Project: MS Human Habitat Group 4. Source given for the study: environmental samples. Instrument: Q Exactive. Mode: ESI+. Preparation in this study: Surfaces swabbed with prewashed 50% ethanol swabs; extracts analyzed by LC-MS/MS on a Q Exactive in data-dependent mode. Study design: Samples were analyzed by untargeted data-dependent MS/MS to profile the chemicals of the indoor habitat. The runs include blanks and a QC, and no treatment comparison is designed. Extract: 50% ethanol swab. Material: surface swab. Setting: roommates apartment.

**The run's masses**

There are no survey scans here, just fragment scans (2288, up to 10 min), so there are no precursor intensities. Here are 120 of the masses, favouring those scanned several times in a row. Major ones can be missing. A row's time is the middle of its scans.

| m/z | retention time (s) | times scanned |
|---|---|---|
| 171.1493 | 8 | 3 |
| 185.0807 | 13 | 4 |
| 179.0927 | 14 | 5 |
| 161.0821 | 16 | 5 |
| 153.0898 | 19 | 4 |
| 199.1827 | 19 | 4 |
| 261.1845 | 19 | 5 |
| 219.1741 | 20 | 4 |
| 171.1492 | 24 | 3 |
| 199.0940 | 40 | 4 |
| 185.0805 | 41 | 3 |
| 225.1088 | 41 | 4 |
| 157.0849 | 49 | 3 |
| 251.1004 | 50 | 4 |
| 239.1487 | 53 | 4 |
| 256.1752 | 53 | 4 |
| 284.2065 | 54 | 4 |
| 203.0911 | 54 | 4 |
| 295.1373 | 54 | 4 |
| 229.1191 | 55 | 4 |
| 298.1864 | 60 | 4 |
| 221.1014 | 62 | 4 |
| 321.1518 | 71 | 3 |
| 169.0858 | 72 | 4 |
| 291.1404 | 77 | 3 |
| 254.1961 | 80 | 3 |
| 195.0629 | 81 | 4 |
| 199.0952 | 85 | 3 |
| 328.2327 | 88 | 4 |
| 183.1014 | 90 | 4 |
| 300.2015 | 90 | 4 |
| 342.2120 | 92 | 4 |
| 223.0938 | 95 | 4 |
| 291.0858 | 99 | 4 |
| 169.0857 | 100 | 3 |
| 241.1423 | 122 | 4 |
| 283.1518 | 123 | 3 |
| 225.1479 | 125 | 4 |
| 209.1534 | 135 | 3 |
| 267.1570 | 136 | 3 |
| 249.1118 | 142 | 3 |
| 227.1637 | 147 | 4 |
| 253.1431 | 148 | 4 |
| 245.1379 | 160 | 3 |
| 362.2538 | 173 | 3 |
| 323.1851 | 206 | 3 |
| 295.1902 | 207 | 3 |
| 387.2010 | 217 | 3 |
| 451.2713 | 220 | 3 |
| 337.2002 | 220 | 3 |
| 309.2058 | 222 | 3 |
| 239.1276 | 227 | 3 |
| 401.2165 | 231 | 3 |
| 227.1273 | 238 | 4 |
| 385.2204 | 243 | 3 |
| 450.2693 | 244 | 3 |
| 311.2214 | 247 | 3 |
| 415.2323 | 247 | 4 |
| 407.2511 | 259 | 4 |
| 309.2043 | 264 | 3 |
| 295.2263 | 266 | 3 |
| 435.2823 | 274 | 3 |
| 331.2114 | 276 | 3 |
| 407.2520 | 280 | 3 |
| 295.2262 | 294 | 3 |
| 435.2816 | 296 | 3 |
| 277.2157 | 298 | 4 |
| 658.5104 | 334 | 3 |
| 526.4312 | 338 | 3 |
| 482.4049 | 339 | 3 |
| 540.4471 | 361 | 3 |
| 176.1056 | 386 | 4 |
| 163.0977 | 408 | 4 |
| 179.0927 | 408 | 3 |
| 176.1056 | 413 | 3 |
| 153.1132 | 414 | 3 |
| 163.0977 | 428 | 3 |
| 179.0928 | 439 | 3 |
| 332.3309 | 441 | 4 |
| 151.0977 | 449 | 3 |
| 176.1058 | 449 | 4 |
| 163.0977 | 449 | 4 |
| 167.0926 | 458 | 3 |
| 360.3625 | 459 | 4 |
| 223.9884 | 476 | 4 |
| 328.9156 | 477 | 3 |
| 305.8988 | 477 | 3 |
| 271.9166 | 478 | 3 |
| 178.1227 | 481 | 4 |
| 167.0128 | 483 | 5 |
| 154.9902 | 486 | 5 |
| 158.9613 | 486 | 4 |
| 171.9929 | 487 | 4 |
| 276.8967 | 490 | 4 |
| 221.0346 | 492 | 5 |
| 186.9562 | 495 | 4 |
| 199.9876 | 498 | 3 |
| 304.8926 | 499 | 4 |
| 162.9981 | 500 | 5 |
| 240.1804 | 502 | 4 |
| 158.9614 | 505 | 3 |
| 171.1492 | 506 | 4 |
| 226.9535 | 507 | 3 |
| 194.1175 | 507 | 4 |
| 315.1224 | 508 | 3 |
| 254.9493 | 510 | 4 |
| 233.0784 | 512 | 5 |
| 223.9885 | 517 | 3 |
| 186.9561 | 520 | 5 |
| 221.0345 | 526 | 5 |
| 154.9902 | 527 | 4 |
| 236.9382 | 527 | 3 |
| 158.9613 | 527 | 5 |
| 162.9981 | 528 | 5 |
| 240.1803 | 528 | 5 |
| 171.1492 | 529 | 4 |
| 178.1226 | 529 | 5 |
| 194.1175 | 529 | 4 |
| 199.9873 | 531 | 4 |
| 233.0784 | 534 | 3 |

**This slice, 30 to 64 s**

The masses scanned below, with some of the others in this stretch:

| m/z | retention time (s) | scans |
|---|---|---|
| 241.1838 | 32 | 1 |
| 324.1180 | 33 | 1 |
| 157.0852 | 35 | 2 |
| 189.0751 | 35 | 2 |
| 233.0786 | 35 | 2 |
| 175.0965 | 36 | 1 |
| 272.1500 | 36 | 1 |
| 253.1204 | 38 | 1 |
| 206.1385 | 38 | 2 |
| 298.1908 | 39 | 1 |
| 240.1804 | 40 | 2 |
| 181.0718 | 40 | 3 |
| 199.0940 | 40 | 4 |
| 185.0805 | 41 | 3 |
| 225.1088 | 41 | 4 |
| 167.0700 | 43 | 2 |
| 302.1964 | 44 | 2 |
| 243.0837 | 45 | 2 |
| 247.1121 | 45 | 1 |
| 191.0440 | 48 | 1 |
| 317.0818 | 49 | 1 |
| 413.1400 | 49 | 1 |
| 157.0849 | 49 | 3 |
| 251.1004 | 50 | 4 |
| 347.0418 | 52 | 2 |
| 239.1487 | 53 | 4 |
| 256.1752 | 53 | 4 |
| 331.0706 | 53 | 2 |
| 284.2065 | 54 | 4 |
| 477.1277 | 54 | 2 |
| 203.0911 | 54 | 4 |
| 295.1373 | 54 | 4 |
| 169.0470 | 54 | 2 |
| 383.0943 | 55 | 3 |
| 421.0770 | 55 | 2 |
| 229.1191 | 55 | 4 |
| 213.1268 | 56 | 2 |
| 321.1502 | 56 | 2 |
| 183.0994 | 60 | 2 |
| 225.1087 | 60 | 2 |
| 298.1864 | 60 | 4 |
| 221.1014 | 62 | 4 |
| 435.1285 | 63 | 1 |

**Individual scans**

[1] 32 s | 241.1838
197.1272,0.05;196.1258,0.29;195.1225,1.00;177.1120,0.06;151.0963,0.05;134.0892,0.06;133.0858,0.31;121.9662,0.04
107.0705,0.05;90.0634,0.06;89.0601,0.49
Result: Ion formula probably C10H26NO5+. What was isolated is the M+1 isotope of that ion.

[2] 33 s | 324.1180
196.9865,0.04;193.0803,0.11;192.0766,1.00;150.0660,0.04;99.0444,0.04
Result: Ranked ion formulas (unconfirmed): C14H18N3O6+ 0.11. Losses from the precursor: C5H8O4 to 192.0766.

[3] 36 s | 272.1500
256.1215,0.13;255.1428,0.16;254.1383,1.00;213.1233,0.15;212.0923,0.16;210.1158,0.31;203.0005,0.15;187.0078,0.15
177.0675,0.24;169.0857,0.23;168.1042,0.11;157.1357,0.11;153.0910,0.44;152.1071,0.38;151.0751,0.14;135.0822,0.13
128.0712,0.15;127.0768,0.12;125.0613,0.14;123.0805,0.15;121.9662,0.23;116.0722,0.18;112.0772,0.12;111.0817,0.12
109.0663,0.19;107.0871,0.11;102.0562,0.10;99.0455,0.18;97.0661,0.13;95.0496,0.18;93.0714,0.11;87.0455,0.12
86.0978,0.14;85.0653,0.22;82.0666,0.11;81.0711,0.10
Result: Ranked ion formulas (unconfirmed): C13H22NO5+ 0.61. If right, neutral C13H21NO5, [M+H]+. Under C13H22NO5+: assigned ions: 254.1383 C13H20NO4+, 212.0923 C10H14NO4+, 169.0857 C9H13O3+, 153.0910 C9H13O2+, 152.1071 C9H14NO+, 151.0751 C9H11O2+, 128.0712 C6H10NO2+, 95.0496 C6H7O+, 85.0653 C5H9O+.

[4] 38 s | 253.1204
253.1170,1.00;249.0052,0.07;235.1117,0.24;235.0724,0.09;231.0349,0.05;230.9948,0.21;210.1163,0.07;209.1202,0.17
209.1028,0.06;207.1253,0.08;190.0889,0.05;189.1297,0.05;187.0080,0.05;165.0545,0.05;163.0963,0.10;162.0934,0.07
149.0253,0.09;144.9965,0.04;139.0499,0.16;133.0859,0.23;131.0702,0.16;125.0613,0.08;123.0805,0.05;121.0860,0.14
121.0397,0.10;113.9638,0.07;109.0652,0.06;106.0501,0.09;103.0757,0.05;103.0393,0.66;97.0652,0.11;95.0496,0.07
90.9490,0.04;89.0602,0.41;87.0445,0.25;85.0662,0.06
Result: Ranked ion formulas (unconfirmed): C10H22O5P+ 0.54; C9H21N2O4S+ 0.44. If right, neutral C10H21O5P, [M+H]+. Under C10H22O5P+: fragments: 109.0652 C7H9O+, 103.0757 C5H11O2+, 97.0652 C6H9O+, 95.0496 C6H7O+, 89.0602 C4H9O2+, 87.0445 C4H7O2+.

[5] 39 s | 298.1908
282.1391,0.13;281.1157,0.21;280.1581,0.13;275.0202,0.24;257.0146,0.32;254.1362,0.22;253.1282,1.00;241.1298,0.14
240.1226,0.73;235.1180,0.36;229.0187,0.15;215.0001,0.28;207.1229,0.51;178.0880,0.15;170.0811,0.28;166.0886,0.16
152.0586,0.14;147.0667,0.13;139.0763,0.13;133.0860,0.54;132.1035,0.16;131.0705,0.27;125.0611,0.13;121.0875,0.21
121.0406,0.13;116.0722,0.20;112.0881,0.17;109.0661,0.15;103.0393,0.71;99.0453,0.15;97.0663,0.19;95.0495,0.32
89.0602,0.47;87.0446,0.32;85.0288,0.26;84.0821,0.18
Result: By mass alone: 95.0495 C6H7O+, 89.0602 C4H9O2+, 87.0446 C4H7O2+, 85.0288 C4H5O2+. Possible markers: 89.0602 (polyethylene glycol unit).

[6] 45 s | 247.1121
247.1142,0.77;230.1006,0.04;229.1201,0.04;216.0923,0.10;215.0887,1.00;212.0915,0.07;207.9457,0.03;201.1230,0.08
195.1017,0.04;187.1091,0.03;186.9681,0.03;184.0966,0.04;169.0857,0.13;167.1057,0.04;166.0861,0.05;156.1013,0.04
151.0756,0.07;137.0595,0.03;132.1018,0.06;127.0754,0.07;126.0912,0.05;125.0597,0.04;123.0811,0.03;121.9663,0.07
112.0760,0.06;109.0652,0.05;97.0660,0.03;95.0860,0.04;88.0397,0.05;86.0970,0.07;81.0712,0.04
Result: By mass alone: 127.0754 C7H11O2+, 112.0760 C6H10NO+, 88.0397 C3H6NO2+, 86.0970 C5H12N+.

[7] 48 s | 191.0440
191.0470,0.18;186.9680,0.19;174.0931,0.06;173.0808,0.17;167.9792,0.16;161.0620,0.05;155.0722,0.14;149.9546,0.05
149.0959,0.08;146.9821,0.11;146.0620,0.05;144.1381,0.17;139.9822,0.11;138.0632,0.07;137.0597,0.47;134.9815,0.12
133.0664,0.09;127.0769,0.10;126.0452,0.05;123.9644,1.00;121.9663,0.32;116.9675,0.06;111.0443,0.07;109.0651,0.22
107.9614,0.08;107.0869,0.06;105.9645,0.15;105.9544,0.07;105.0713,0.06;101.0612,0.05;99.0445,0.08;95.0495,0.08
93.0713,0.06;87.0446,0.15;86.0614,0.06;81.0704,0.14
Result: Losses from the precursor: C4H8 to 134.9815. By mass alone: 111.0443 C6H7O2+, 99.0445 C5H7O2+, 95.0495 C6H7O+, 87.0446 C4H7O2+.

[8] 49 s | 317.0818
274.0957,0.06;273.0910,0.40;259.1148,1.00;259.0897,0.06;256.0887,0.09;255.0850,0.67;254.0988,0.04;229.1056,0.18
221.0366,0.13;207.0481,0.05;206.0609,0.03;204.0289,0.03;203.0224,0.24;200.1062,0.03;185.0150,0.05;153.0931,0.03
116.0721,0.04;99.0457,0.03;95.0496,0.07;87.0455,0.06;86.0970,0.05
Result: The ion is C20H13O4+. Possibly formed in the source. Much of the strong signal is not assigned to this ion.

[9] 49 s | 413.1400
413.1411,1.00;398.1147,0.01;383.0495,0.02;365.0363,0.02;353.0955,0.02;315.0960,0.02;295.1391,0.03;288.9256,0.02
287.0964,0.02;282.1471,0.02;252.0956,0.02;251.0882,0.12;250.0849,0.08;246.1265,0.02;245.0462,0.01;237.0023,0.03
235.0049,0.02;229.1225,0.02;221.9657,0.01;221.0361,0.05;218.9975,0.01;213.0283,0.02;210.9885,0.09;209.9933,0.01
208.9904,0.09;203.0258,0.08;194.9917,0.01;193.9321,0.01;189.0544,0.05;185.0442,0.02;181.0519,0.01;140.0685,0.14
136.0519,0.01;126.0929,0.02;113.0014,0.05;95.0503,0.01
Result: Ion formula probably C17H26NaO10+. This scan alone may not settle the call.

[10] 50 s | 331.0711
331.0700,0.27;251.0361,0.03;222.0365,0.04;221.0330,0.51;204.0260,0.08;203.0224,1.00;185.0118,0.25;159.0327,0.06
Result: Ranked ion formulas (unconfirmed): C11H15N4O6S+ 0.08.

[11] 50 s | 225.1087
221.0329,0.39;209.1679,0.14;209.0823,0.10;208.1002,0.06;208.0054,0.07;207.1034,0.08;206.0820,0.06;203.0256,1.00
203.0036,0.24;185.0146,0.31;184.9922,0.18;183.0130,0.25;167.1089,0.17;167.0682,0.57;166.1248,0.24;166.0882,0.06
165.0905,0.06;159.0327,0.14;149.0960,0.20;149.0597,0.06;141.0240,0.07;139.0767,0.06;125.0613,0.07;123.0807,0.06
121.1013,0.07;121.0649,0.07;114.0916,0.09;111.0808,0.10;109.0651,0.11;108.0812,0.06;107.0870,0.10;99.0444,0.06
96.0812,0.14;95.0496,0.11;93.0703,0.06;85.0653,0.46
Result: By mass alone: 111.0808 C7H11O+, 99.0444 C5H7O2+, 85.0653 C5H9O+.

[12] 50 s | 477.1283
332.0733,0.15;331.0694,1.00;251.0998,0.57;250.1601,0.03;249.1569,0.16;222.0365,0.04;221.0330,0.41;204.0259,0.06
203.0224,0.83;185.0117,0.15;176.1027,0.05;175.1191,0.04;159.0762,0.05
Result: Reads as metal adduct ion. This scan alone may not settle the call.

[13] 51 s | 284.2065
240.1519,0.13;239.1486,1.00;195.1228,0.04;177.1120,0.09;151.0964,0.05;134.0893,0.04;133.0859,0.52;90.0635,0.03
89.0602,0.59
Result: Tentatively 3,6,9,12,15-Pentaoxaheptadecan-1-ol, CCOCCOCCOCCOCCOCCO (C12H26O6, [M+NH4]+). Class: Organooxygen compounds.
Fragment ions: 89.0602 C4H9O2+ | 151.0964 C6H15O4+ | 239.1486 C10H23O6+ loss of C2H7N
Chance of each structure for C12H26O6 [M+NH4]+: 3,6,9,12,15-Pentaoxaheptadecan-1-ol, CCOCCOCCOCCOCCOCCO, p=55% | none of these, p=45%

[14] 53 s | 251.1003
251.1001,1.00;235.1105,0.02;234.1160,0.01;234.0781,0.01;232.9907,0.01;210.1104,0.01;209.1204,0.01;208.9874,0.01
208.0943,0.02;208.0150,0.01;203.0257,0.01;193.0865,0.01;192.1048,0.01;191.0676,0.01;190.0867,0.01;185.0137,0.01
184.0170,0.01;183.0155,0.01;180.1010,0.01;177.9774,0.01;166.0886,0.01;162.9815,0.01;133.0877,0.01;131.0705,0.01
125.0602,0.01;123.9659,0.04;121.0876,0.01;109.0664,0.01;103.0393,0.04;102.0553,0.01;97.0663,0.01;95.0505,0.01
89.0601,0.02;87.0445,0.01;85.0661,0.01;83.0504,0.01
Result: Ion formula probably C10H16N2NaO4+. This scan alone may not settle the call.

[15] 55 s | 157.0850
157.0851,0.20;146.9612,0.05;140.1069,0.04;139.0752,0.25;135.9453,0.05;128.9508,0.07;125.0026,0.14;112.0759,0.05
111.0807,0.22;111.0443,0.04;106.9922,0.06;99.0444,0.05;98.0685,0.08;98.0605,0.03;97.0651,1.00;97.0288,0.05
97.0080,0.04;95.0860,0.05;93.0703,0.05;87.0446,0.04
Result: Ion formula probably C8H13O3+. This scan alone may not settle the call.
Fragment ions: 87.0446 C4H7O2+ loss of C4H6O | 93.0703 C7H9+ loss of CH2O2 + H2O | 95.0860 C7H11+ loss of CH2O3 | 97.0288 C5H5O2+ loss of C3H8O | 97.0651 C6H9O+ loss of C2H4O2 | 99.0444 C5H7O2+ loss of C3H6O | 111.0443 C6H7O2+ loss of C2H6O | 111.0807 C7H11O+ loss of CH2O2 | 139.0752 C8H11O2+ loss of H2O | 157.0851 C8H13O3+ precursor
Chance of each structure for C8H12O3 [M+H]+: 6-(2-oxopropyl)oxan-2-one, CC(=O)CC1CCCC(=O)O1, p=9% | 5-butanoyloxolan-2-one, CCCC(=O)C1CCC(=O)O1, p=5% | none of these, p=86%

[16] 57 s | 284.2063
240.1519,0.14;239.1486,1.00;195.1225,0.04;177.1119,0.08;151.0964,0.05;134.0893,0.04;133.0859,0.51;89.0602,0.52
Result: Tentatively 3,6,9,12,15-Pentaoxaheptadecan-1-ol, CCOCCOCCOCCOCCOCCO (C12H26O6, [M+NH4]+). Class: Organooxygen compounds.
Fragment ions: 89.0602 C4H9O2+ | 151.0964 C6H15O4+ | 239.1486 C10H23O6+ loss of C2H7N
Chance of each structure for C12H26O6 [M+NH4]+: 3,6,9,12,15-Pentaoxaheptadecan-1-ol, CCOCCOCCOCCOCCOCCO, p=55% | none of these, p=45%

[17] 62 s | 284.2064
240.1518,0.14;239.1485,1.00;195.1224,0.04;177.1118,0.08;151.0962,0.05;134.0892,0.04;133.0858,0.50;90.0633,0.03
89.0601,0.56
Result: Tentatively 3,6,9,12,15-Pentaoxaheptadecan-1-ol, CCOCCOCCOCCOCCOCCO (C12H26O6, [M+NH4]+). Class: Organooxygen compounds.
Fragment ions: 89.0601 C4H9O2+ | 151.0962 C6H15O4+ | 239.1485 C10H23O6+ loss of C2H7N
Chance of each structure for C12H26O6 [M+NH4]+: 3,6,9,12,15-Pentaoxaheptadecan-1-ol, CCOCCOCCOCCOCCOCCO, p=55% | none of these, p=45%

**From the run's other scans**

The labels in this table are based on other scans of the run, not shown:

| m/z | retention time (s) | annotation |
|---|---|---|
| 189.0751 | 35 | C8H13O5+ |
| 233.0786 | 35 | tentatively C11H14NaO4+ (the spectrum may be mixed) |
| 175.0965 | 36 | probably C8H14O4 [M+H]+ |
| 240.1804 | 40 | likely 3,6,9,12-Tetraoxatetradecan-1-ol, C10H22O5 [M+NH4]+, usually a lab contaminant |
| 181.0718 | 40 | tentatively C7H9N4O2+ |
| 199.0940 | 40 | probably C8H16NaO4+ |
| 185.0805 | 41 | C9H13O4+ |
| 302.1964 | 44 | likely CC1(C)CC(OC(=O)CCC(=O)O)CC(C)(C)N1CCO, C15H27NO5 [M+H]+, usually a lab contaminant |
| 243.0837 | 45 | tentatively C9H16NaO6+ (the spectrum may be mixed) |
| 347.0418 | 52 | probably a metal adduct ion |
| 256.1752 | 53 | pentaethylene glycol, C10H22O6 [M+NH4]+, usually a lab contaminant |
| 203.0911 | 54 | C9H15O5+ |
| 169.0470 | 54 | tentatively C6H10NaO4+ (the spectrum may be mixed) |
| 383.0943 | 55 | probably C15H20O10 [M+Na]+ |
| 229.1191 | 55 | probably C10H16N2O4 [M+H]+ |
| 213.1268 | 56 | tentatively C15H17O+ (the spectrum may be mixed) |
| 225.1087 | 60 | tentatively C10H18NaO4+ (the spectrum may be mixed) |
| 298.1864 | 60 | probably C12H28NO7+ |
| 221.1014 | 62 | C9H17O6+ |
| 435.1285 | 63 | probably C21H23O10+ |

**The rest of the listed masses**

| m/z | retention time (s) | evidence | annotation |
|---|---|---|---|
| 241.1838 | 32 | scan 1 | perhaps an isotope peak of C10H26NO5+ |
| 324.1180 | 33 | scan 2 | unassigned |
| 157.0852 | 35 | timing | probably [M+H-H2O]+ of the molecule that gives 175.0965 (C8H14O4) |
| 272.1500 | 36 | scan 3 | unassigned |
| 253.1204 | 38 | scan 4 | unassigned |
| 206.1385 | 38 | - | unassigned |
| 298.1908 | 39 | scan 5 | unassigned |
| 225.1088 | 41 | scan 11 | unassigned |
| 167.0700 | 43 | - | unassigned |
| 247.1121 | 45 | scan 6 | unassigned |
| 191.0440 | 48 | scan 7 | unassigned |
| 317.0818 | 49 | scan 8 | probably C20H13O4+ (the spectrum may be mixed) |
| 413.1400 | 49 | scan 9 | tentatively C17H26NaO10+ |
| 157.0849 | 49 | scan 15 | tentatively C8H13O3+ |
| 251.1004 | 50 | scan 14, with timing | probably [M+Na]+ of the molecule that gives 229.1191 (C10H16N2O4) |
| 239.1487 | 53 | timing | probably [M+H]+ of the molecule that gives 256.1752 (pentaethylene glycol), usually a lab contaminant |
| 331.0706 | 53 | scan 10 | unassigned |
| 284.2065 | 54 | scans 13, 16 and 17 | tentatively 3,6,9,12,15-Pentaoxaheptadecan-1-ol, C12H26O6 [M+NH4]+, usually a lab contaminant |
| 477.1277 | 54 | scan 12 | probably a metal adduct ion |
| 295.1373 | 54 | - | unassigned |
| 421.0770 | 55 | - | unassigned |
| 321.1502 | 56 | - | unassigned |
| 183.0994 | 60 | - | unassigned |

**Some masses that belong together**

- At 36 s, 2 masses probably come from one molecule, C8H14O4: 175.0965 [M+H]+ and 157.0852 [M+H-H2O]+.
- At 53 s, 2 masses probably come from one molecule, pentaethylene glycol (C10H22O6), usually a lab contaminant: 256.1752 [M+NH4]+ and 239.1487 [M+H]+.
- At 55 s, 2 masses probably come from one molecule, C10H16N2O4: 229.1191 [M+H]+ and 251.1004 [M+Na]+.